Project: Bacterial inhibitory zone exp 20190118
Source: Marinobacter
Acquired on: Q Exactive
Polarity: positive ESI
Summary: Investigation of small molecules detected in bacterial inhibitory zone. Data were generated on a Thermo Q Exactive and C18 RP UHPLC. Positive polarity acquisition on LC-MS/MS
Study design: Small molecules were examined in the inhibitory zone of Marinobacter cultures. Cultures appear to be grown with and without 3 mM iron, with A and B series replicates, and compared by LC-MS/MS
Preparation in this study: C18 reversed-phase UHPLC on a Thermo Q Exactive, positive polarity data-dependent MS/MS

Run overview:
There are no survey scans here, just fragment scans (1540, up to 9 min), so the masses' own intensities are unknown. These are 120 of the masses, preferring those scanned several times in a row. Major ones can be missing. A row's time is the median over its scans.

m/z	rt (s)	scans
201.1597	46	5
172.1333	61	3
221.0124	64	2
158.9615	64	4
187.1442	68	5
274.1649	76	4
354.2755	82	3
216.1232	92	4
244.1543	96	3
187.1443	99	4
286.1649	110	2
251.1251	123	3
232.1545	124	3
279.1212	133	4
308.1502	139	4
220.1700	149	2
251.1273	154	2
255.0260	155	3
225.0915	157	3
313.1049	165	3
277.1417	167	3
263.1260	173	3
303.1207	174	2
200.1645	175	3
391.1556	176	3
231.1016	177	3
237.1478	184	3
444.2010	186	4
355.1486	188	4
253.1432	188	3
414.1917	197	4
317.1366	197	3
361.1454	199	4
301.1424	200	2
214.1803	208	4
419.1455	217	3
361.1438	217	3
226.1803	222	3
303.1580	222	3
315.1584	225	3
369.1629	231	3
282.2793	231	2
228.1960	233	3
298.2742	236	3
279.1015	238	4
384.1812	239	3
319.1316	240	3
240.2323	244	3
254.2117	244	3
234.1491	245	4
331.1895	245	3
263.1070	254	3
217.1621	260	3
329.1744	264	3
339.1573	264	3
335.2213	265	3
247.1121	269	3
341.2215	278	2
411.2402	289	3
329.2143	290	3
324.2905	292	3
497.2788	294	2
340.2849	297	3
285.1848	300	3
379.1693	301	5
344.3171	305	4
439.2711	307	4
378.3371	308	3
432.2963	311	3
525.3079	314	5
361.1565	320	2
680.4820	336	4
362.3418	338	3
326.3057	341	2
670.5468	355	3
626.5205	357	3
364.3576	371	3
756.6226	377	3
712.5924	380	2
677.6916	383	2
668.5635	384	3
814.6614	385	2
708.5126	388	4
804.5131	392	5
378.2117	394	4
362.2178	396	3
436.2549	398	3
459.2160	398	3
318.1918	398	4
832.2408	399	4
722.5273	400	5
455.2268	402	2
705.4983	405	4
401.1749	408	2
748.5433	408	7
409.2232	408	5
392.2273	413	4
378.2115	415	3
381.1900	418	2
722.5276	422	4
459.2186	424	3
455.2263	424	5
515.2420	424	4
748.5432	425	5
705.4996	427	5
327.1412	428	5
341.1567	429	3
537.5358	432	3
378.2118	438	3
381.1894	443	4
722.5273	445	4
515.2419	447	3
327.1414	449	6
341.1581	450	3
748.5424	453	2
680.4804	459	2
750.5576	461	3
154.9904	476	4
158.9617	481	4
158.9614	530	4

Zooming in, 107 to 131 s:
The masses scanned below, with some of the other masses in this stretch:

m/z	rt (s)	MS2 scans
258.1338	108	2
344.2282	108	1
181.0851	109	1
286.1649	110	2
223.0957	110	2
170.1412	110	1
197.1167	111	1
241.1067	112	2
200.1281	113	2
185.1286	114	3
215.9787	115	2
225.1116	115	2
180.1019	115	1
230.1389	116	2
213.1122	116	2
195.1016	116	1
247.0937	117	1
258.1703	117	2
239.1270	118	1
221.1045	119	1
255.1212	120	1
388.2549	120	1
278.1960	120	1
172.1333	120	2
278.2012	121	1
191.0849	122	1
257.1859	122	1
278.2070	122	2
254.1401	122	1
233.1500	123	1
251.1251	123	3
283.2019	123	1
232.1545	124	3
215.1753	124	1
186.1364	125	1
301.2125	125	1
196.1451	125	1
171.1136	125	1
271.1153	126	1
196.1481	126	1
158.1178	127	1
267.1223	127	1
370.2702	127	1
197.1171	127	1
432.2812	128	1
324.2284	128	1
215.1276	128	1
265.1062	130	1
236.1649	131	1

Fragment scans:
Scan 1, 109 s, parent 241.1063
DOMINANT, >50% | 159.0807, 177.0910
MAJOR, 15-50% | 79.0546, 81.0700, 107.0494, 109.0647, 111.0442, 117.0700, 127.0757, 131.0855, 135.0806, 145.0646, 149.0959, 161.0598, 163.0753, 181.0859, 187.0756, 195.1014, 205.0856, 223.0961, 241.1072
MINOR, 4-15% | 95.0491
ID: Ion formula C12H17O5+; adduct and structure open. Estimated probability 1.00.
Peak formulas, by exact mass:
  79.0546 = C6H7+
  81.0700 = C6H9+
  95.0491 = C6H7O+
  107.0494 = C7H7O+
  109.0647 = C7H9O+
  111.0442 = C6H7O2+
  117.0700 = C9H9+
  127.0757 = C7H11O2+
  131.0855 = C10H11+
  135.0806 = C9H11O+
  145.0646 = C10H9O+
  149.0959 = C10H13O+ loss of C2H4O4
  159.0807 = C11H11O+
  161.0598 = C10H9O2+
  163.0753 = C10H11O2+ loss of C2H6O3
  177.0910 = C11H13O2+ loss of CH2O2 + H2O
  181.0859 = C10H13O3+ loss of C2H4O2
  187.0756 = C12H11O2+ loss of 3 H2O
  195.1014 = C11H15O3+ loss of CH2O2
  205.0856 = C12H13O3+ loss of 2 H2O
  223.0961 = C12H15O4+ loss of H2O
  241.1072 = C12H17O5+ (precursor)

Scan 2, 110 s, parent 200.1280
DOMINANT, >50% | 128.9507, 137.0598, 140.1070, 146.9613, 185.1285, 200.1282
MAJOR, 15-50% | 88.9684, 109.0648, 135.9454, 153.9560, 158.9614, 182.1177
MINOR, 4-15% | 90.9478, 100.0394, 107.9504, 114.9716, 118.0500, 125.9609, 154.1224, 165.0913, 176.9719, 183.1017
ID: C10H18NO3+; most likely C10H17NO3 as [M+H]+. No structure assigned.

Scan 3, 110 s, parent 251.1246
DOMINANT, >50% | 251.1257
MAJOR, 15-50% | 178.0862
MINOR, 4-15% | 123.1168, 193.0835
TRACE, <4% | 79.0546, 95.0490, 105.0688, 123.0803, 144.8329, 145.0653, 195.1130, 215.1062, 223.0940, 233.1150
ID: Precursor loses H2O to 233.1150, C2H4 to 223.0940. Small ions: 123.1168 C9H15+, 79.0546 C6H7+.

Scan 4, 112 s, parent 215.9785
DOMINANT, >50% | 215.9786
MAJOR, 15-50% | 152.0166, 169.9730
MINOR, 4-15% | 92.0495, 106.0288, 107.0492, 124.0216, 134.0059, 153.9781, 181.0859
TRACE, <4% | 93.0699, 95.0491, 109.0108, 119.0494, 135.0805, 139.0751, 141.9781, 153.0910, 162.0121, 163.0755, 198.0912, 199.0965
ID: [M+H]+ of C7H5NO3S2. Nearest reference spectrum 2-Benzothiazolesulfonic acid, S(=O)(=O)(O)c1nc2ccccc2s1; the fit is partial, so an isomer is as likely. (Organoheterocyclic compounds > Benzothiazoles).
Peak formulas, by exact mass:
  92.0495 = C6H6N+
  106.0288 = C6H4NO+
  109.0108 = C6H5S+
  124.0216 = C6H6NS+ loss of CO3S
  134.0059 = C7H4NS+ loss of H2O3S
  141.9781 = C5H4NS2+ loss of C2H2O3
  152.0166 = C7H6NOS+ loss of O2S
  153.9781 = C6H4NS2+ loss of CH2O3
  169.9730 = C6H4NOS2+ loss of CH2O2
  215.9786 = C7H6NO3S2+ (precursor)

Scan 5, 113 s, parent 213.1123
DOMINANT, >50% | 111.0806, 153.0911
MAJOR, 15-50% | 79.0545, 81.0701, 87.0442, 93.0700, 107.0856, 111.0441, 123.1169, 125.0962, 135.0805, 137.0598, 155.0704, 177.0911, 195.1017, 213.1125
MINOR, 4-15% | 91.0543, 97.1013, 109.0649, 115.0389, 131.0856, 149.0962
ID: Ion formula C11H17O4+; adduct and structure open. This scan alone may not settle the call. Estimated probability 0.98.
Peak formulas, by exact mass:
  79.0545 = C6H7+
  81.0701 = C6H9+
  87.0442 = C4H7O2+
  91.0543 = C7H7+
  93.0700 = C7H9+
  97.1013 = C7H13+
  107.0856 = C8H11+
  109.0649 = C7H9O+
  111.0441 = C6H7O2+
  111.0806 = C7H11O+
  115.0389 = C5H7O3+ loss of C6H10O
  123.1169 = C9H15+ loss of C2H2O4
  125.0962 = C8H13O+ loss of C3H4O3
  131.0856 = C10H11+
  135.0805 = C9H11O+ loss of C2H6O3
  137.0598 = C8H9O2+ loss of C3H8O2
  149.0962 = C10H13O+ loss of CH2O2 + H2O
  153.0911 = C9H13O2+ loss of C2H4O2
  155.0704 = C8H11O3+ loss of C3H6O
  177.0911 = C11H13O2+ loss of 2 H2O
  195.1017 = C11H15O3+ loss of H2O
  213.1125 = C11H17O4+ (precursor)

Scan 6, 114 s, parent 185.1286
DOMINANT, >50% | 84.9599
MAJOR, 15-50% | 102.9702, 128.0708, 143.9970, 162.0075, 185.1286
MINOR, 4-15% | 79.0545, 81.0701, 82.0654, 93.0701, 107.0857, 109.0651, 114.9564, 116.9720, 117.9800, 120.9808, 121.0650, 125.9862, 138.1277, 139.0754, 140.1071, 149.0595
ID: Ion formula C9H17N2O2+; adduct and structure open. This scan alone may not settle the call. Some main peaks are unassigned, so the spectrum may be mixed.

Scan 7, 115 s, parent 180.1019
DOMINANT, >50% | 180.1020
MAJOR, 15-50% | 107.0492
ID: Ion formula C10H14NO2+; adduct and structure open. Estimated probability 0.96.
Peak formulas, by exact mass:
  107.0492 = C7H7O+ loss of C3H7NO
  180.1020 = C10H14NO2+ (precursor)

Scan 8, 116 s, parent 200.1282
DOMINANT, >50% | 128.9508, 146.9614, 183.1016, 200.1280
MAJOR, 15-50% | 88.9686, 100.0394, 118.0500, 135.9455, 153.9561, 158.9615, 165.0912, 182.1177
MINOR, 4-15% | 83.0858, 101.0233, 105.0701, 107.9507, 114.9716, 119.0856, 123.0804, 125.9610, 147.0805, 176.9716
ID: Reads as inorganic or metal-containing ion. Estimated probability 0.80.

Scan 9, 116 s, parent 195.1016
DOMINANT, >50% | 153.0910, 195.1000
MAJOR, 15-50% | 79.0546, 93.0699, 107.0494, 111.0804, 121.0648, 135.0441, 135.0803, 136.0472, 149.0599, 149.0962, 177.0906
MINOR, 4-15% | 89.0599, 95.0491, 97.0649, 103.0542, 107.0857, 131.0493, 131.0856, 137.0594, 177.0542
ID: C11H15O3+; most likely C11H14O3 as [M+H]+. No structure assigned. Estimated probability 0.83.
Peak formulas, by exact mass:
  79.0546 = C6H7+
  93.0699 = C7H9+
  95.0491 = C6H7O+
  97.0649 = C6H9O+ loss of C5H6O2
  103.0542 = C8H7+ loss of C3H8O3
  107.0494 = C7H7O+ loss of C4H8O2
  107.0857 = C8H11+ loss of C3H4O3
  111.0804 = C7H11O+ loss of C4H4O2
  121.0648 = C8H9O+ loss of C3H6O2
  131.0493 = C9H7O+
  131.0856 = C10H11+ loss of CH2O2 + H2O
  135.0441 = C8H7O2+ loss of C3H8O
  135.0803 = C9H11O+ loss of C2H4O2
  137.0594 = C8H9O2+ loss of C3H6O
  149.0599 = C9H9O2+ loss of C2H6O
  149.0962 = C10H13O+ loss of CH2O2
  153.0910 = C9H13O2+ loss of C2H2O
  177.0906 = C11H13O2+ loss of H2O
  195.1000 = C11H15O3+ (precursor)

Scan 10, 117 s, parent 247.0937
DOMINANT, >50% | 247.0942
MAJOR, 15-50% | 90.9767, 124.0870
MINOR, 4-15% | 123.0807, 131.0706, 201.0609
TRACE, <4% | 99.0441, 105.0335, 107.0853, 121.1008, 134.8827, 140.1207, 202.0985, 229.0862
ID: Ion formula C12H16NaO4+; adduct and structure open. Another ion of the same compound would help confirm this.

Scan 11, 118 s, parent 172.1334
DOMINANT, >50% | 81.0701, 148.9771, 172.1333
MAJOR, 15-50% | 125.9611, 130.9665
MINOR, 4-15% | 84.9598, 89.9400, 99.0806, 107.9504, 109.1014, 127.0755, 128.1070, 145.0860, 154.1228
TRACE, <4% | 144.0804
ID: Ion formula C9H18NO2+; adduct and structure open.

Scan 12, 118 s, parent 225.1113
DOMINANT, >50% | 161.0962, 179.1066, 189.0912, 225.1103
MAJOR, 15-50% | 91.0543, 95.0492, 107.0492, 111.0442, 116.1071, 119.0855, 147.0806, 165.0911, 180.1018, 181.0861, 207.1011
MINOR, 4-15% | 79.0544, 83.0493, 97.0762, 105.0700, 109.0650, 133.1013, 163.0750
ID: C12H17O4+; most likely C12H16O4 as [M+H]+. No structure assigned. This scan alone may not settle the call. Estimated probability 0.81.
Peak formulas, by exact mass:
  79.0544 = C6H7+
  83.0493 = C5H7O+
  91.0543 = C7H7+
  95.0492 = C6H7O+
  105.0700 = C8H9+
  107.0492 = C7H7O+
  109.0650 = C7H9O+
  111.0442 = C6H7O2+
  119.0855 = C9H11+
  133.1013 = C10H13+ loss of C2H4O4
  147.0806 = C10H11O+ loss of C2H6O3
  161.0962 = C11H13O+ loss of CH2O2 + H2O
  163.0750 = C10H11O2+ loss of C2H6O2
  165.0911 = C10H13O2+ loss of C2H4O2
  179.1066 = C11H15O2+ loss of CH2O2
  181.0861 = C10H13O3+ loss of C2H4O
  189.0912 = C12H13O2+ loss of 2 H2O
  207.1011 = C12H15O3+ loss of H2O
  225.1103 = C12H17O4+ (precursor)

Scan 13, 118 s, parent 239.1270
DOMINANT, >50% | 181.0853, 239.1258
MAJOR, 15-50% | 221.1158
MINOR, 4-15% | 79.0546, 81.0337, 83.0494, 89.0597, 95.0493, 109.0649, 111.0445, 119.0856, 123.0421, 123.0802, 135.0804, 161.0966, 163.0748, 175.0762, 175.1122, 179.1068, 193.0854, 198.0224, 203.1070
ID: C13H19O4+; most likely C13H18O4 as [M+H]+. No structure assigned. Estimated probability 0.83.
Peak formulas, by exact mass:
  79.0546 = C6H7+
  81.0337 = C5H5O+
  83.0494 = C5H7O+
  89.0597 = C4H9O2+
  95.0493 = C6H7O+
  109.0649 = C7H9O+
  111.0445 = C6H7O2+
  119.0856 = C9H11+
  123.0802 = C8H11O+
  135.0804 = C9H11O+
  161.0966 = C11H13O+ loss of C2H6O3
  163.0748 = C10H11O2+ loss of C3H8O2
  175.0762 = C11H11O2+
  175.1122 = C12H15O+ loss of CH2O2 + H2O
  179.1068 = C11H15O2+ loss of C2H4O2
  181.0853 = C10H13O3+ loss of C3H6O
  193.0854 = C11H13O3+ loss of C2H6O
  203.1070 = C13H15O2+ loss of 2 H2O
  221.1158 = C13H17O3+ loss of H2O
  239.1258 = C13H19O4+ (precursor)

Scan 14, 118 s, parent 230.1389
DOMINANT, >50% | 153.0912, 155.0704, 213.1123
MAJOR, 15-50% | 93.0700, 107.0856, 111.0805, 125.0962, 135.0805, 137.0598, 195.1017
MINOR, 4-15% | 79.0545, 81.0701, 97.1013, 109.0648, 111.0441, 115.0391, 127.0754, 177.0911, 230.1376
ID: C11H20NO4+; most likely C11H16O4 as [M+NH4]+. No structure assigned. Estimated probability 0.99.
Peak formulas, by exact mass:
  79.0545 = C6H7+
  81.0701 = C6H9+
  93.0700 = C7H9+
  97.1013 = C7H13+
  107.0856 = C8H11+
  109.0648 = C7H9O+
  111.0441 = C6H7O2+
  111.0805 = C7H11O+
  115.0391 = C5H7O3+
  125.0962 = C8H13O+
  127.0754 = C7H11O2+
  135.0805 = C9H11O+
  137.0598 = C8H9O2+
  153.0912 = C9H13O2+ loss of C2H7NO2
  155.0704 = C8H11O3+ loss of C3H9NO
  177.0911 = C11H13O2+ loss of 2 H2O + NH3
  195.1017 = C11H15O3+ loss of H2O + NH3
  213.1123 = C11H17O4+ loss of NH3
  230.1376 = C11H20NO4+ (precursor)

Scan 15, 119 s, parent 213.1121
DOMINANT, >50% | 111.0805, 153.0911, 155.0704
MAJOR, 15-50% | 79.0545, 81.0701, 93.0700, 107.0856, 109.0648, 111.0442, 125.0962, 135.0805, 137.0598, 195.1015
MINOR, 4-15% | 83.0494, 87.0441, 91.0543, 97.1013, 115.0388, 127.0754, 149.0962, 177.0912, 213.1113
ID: Comes out with scan 14, and the two masses fit one molecule, C11H16O4, as [M+NH4]+ there and [M+H]+ here. That would make the ion C11H17O4+.
Peak formulas, by exact mass:
  79.0545 = C6H7+
  81.0701 = C6H9+
  83.0494 = C5H7O+
  87.0441 = C4H7O2+
  91.0543 = C7H7+
  93.0700 = C7H9+
  97.1013 = C7H13+
  107.0856 = C8H11+
  109.0648 = C7H9O+
  111.0442 = C6H7O2+
  111.0805 = C7H11O+
  115.0388 = C5H7O3+ loss of C6H10O
  125.0962 = C8H13O+ loss of C3H4O3
  127.0754 = C7H11O2+ loss of C4H6O2
  135.0805 = C9H11O+ loss of C2H6O3
  137.0598 = C8H9O2+ loss of C3H8O2
  149.0962 = C10H13O+ loss of CH2O2 + H2O
  153.0911 = C9H13O2+ loss of C2H4O2
  155.0704 = C8H11O3+ loss of C3H6O
  177.0912 = C11H13O2+ loss of 2 H2O
  195.1015 = C11H15O3+ loss of H2O
  213.1113 = C11H17O4+ (precursor)

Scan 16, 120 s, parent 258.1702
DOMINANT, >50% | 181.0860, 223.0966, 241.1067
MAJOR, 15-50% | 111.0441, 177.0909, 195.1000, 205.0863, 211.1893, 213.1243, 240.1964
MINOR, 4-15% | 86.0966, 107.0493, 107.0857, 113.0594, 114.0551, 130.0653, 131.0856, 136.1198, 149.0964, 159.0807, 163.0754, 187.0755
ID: Small ions: 114.0551 C5H8NO2+, 107.0857 C8H11+, 86.0966 C5H12N+.

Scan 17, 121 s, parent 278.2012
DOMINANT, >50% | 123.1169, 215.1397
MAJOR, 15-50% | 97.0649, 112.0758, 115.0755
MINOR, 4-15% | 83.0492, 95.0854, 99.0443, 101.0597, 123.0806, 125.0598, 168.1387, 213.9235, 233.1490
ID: Unassigned.

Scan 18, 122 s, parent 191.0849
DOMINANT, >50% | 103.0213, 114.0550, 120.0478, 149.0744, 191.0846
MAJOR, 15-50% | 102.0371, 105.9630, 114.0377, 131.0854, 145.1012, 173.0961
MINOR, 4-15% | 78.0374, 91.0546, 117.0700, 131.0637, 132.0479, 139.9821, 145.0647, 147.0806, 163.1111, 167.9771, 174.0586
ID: C7H15N2O2S+; most likely C7H14N2O2S as [M+H]+. No structure assigned. Estimated probability 0.86. Class: Carboxylic acids and derivatives.
Structure candidates for C7H14N2O2S [M+H]+, most likely first:
  38% S-[2-(3-aminopropanoylamino)ethyl] ethanethioate, CC(=O)SCCNC(=O)CCN
  4% CC(=O)NCCC(=O)SCCN (in silico)
  58% other
Peak formulas, by exact mass:
  78.0374 = C2H8NS+
  91.0546 = C7H7+
  102.0371 = C4H8NS+ loss of C3H7NO2
  103.0213 = C4H7OS+ loss of C3H8N2O
  114.0377 = C5H8NS+ loss of C2H7NO2
  114.0550 = C5H8NO2+ loss of C2H7NS
  120.0478 = C4H10NOS+ loss of C3H5NO
  131.0637 = C5H11N2S+ loss of C2H4O2
  132.0479 = C5H10NOS+ loss of C2H5NO
  149.0744 = C5H13N2OS+ loss of C2H2O
  174.0586 = C7H12NO2S+ loss of NH3
  191.0846 = C7H15N2O2S+ (precursor)

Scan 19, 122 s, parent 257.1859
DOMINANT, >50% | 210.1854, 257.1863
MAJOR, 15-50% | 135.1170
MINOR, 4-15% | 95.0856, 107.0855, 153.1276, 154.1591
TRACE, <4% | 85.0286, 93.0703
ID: Tentative composition C13H25N2O3+.

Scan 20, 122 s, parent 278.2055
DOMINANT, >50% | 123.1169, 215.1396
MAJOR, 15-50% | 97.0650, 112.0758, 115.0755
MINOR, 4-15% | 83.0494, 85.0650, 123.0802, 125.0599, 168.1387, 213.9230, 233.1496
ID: Precursor loses C2H7N to 233.1496.

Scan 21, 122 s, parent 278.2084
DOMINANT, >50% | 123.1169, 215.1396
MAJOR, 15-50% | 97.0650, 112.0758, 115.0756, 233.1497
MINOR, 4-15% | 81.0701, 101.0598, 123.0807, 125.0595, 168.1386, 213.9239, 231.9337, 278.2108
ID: Precursor loses C2H7N to 233.1497. Small ions: 123.1169 C9H15+, 81.0701 C6H9+.

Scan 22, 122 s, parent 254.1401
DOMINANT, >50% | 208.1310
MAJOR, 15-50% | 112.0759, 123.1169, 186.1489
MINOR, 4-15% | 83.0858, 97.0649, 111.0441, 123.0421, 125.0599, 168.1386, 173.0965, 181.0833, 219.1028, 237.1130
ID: Precursor loses C3H2O3 to 168.1386. Small ions: 123.1169 C9H15+.

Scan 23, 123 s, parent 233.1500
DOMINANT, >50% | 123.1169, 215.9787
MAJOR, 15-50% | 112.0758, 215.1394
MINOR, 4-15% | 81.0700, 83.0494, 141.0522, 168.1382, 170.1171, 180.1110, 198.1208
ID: Tentative composition C10H21N2O4+. Estimated probability 0.56.
Peak formulas, by exact mass:
  81.0700 = C6H9+
  83.0494 = C5H7O+
  112.0758 = C6H10NO+
  123.1169 = C9H15+
  170.1171 = C9H16NO2+ loss of CH5NO2
  215.1394 = C10H19N2O3+ loss of H2O

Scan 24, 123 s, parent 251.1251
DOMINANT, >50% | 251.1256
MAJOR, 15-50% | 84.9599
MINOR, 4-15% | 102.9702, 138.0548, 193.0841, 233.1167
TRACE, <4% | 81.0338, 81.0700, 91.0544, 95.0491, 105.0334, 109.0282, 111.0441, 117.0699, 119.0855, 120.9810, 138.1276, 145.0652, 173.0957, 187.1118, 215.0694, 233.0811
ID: Tentative composition C14H19O4+. The call may need more than this one scan.

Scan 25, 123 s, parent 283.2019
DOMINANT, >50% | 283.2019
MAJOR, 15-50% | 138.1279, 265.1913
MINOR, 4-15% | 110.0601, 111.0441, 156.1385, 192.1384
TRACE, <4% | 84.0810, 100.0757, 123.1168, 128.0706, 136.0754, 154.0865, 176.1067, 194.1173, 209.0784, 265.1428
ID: Ion formula C15H27N2O3+; adduct and structure open. Estimated probability 0.99.
Peak formulas, by exact mass:
  84.0810 = C5H10N+
  100.0757 = C5H10NO+
  110.0601 = C6H8NO+
  111.0441 = C6H7O2+
  123.1168 = C9H15+
  128.0706 = C6H10NO2+
  136.0754 = C8H10NO+
  138.1279 = C9H16N+
  154.0865 = C8H12NO2+
  156.1385 = C9H18NO+
  192.1384 = C12H18NO+ loss of C3H9NO2
  194.1173 = C11H16NO2+ loss of C4H11NO
  265.1913 = C15H25N2O2+ loss of H2O
  283.2019 = C15H27N2O3+ (precursor)

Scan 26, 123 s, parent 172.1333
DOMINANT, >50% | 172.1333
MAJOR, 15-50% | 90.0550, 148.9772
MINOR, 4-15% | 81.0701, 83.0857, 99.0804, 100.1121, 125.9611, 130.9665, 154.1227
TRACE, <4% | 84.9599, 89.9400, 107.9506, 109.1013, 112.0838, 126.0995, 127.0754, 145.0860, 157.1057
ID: Ion formula C9H18NO2+; adduct and structure open. Estimated probability 0.97.
Peak formulas, by exact mass:
  81.0701 = C6H9+ loss of C3H9NO2
  83.0857 = C6H11+ loss of C3H7NO2
  90.0550 = C3H8NO2+ loss of C6H10
  99.0804 = C6H11O+ loss of C3H7NO
  100.1121 = C6H14N+ loss of C3H4O2
  109.1013 = C8H13+ loss of CH5NO2
  127.0754 = C7H11O2+ loss of C2H7N
  154.1227 = C9H16NO+ loss of H2O
  172.1333 = C9H18NO2+ (precursor)

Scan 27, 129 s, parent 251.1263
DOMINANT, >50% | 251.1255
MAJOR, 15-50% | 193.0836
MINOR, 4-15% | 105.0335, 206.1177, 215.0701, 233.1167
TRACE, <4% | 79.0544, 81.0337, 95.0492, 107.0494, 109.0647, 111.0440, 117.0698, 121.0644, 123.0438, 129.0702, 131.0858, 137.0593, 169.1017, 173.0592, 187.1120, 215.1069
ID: Tentative composition C14H19O4+. Estimated probability 0.54.
Peak formulas, by exact mass:
  79.0544 = C6H7+
  81.0337 = C5H5O+
  95.0492 = C6H7O+
  105.0335 = C7H5O+
  107.0494 = C7H7O+
  109.0647 = C7H9O+
  111.0440 = C6H7O2+
  117.0698 = C9H9+
  121.0644 = C8H9O+
  123.0438 = C7H7O2+
  129.0702 = C10H9+
  131.0858 = C10H11+
  137.0593 = C8H9O2+
  169.1017 = C13H13+
  173.0592 = C11H9O2+
  187.1120 = C13H15O+ loss of CH2O2 + H2O
  215.1069 = C14H15O2+ loss of 2 H2O
  233.1167 = C14H17O3+ loss of H2O
  251.1255 = C14H19O4+ (precursor)

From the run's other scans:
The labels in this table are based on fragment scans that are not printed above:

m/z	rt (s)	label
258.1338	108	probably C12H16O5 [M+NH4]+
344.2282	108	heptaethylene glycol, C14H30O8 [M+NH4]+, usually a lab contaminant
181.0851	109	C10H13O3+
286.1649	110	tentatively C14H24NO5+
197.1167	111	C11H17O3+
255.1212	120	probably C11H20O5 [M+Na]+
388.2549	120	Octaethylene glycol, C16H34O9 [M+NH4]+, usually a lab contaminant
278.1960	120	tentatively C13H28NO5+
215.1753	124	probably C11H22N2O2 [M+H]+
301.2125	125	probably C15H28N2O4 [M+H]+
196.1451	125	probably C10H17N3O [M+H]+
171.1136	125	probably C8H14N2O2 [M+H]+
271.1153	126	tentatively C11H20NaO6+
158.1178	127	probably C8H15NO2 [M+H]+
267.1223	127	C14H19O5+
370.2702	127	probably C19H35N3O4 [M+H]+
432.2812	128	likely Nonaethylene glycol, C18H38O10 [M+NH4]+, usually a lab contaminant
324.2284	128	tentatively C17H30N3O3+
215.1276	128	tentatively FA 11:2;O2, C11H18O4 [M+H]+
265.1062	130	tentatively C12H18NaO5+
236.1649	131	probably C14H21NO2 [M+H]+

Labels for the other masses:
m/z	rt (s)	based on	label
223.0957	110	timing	probably [M+H-H2O]+ of the molecule that gives 258.1338 (C12H16O5)
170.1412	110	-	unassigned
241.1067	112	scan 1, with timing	probably [M+H]+ of the molecule that gives 258.1338 (C12H16O5)
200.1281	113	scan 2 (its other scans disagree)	probably C10H17NO3 [M+H]+
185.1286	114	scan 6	probably C9H17N2O2+ (the spectrum may be mixed)
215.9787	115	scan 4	tentatively 2-Benzothiazolesulfonic acid or an isomer, C7H5NO3S2 [M+H]+, usually a lab contaminant
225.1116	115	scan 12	probably C12H16O4 [M+H]+
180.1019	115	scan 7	C10H14NO2+
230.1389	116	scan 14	probably C11H16O4 [M+NH4]+
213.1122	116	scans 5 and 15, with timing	probably [M+H]+ of the molecule that gives 230.1389 (C11H16O4)
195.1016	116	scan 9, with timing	probably [M+H-H2O]+ of the molecule that gives 230.1389 (C11H16O4)
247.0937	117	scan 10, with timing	probably [M+Na]+ of the molecule that gives 225.1116 (C12H16O4)
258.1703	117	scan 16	unassigned
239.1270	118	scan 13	probably C13H18O4 [M+H]+
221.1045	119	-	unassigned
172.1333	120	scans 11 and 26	probably C9H18NO2+
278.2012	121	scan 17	unassigned
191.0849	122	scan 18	probably C7H14N2O2S [M+H]+
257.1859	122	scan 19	tentatively C13H25N2O3+
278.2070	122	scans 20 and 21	unassigned
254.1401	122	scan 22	unassigned
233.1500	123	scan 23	tentatively C10H21N2O4+
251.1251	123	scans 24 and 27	tentatively C14H19O4+
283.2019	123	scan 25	C15H27N2O3+
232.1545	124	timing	probably [M+NH4]+ of the molecule that gives 215.1276 (tentatively FA 11:2;O2)
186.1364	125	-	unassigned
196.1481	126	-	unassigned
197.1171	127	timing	probably [M+H-H2O]+ of the molecule that gives 215.1276 (tentatively FA 11:2;O2)

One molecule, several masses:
- At 108 s, 3 masses probably come from one molecule, C12H16O5: 258.1338 [M+NH4]+, 241.1067 [M+H]+ and 223.0957 [M+H-H2O]+.
- At 115 s, 2 masses probably come from one molecule, C12H16O4: 225.1116 [M+H]+ and 247.0937 [M+Na]+.
- At 116 s, 3 masses probably come from one molecule, C11H16O4: 230.1389 [M+NH4]+, 213.1122 [M+H]+ and 195.1016 [M+H-H2O]+.
- At 128 s, 3 masses probably come from one molecule, tentatively FA 11:2;O2 (C11H18O4): 215.1276 [M+H]+, 232.1545 [M+NH4]+ and 197.1171 [M+H-H2O]+.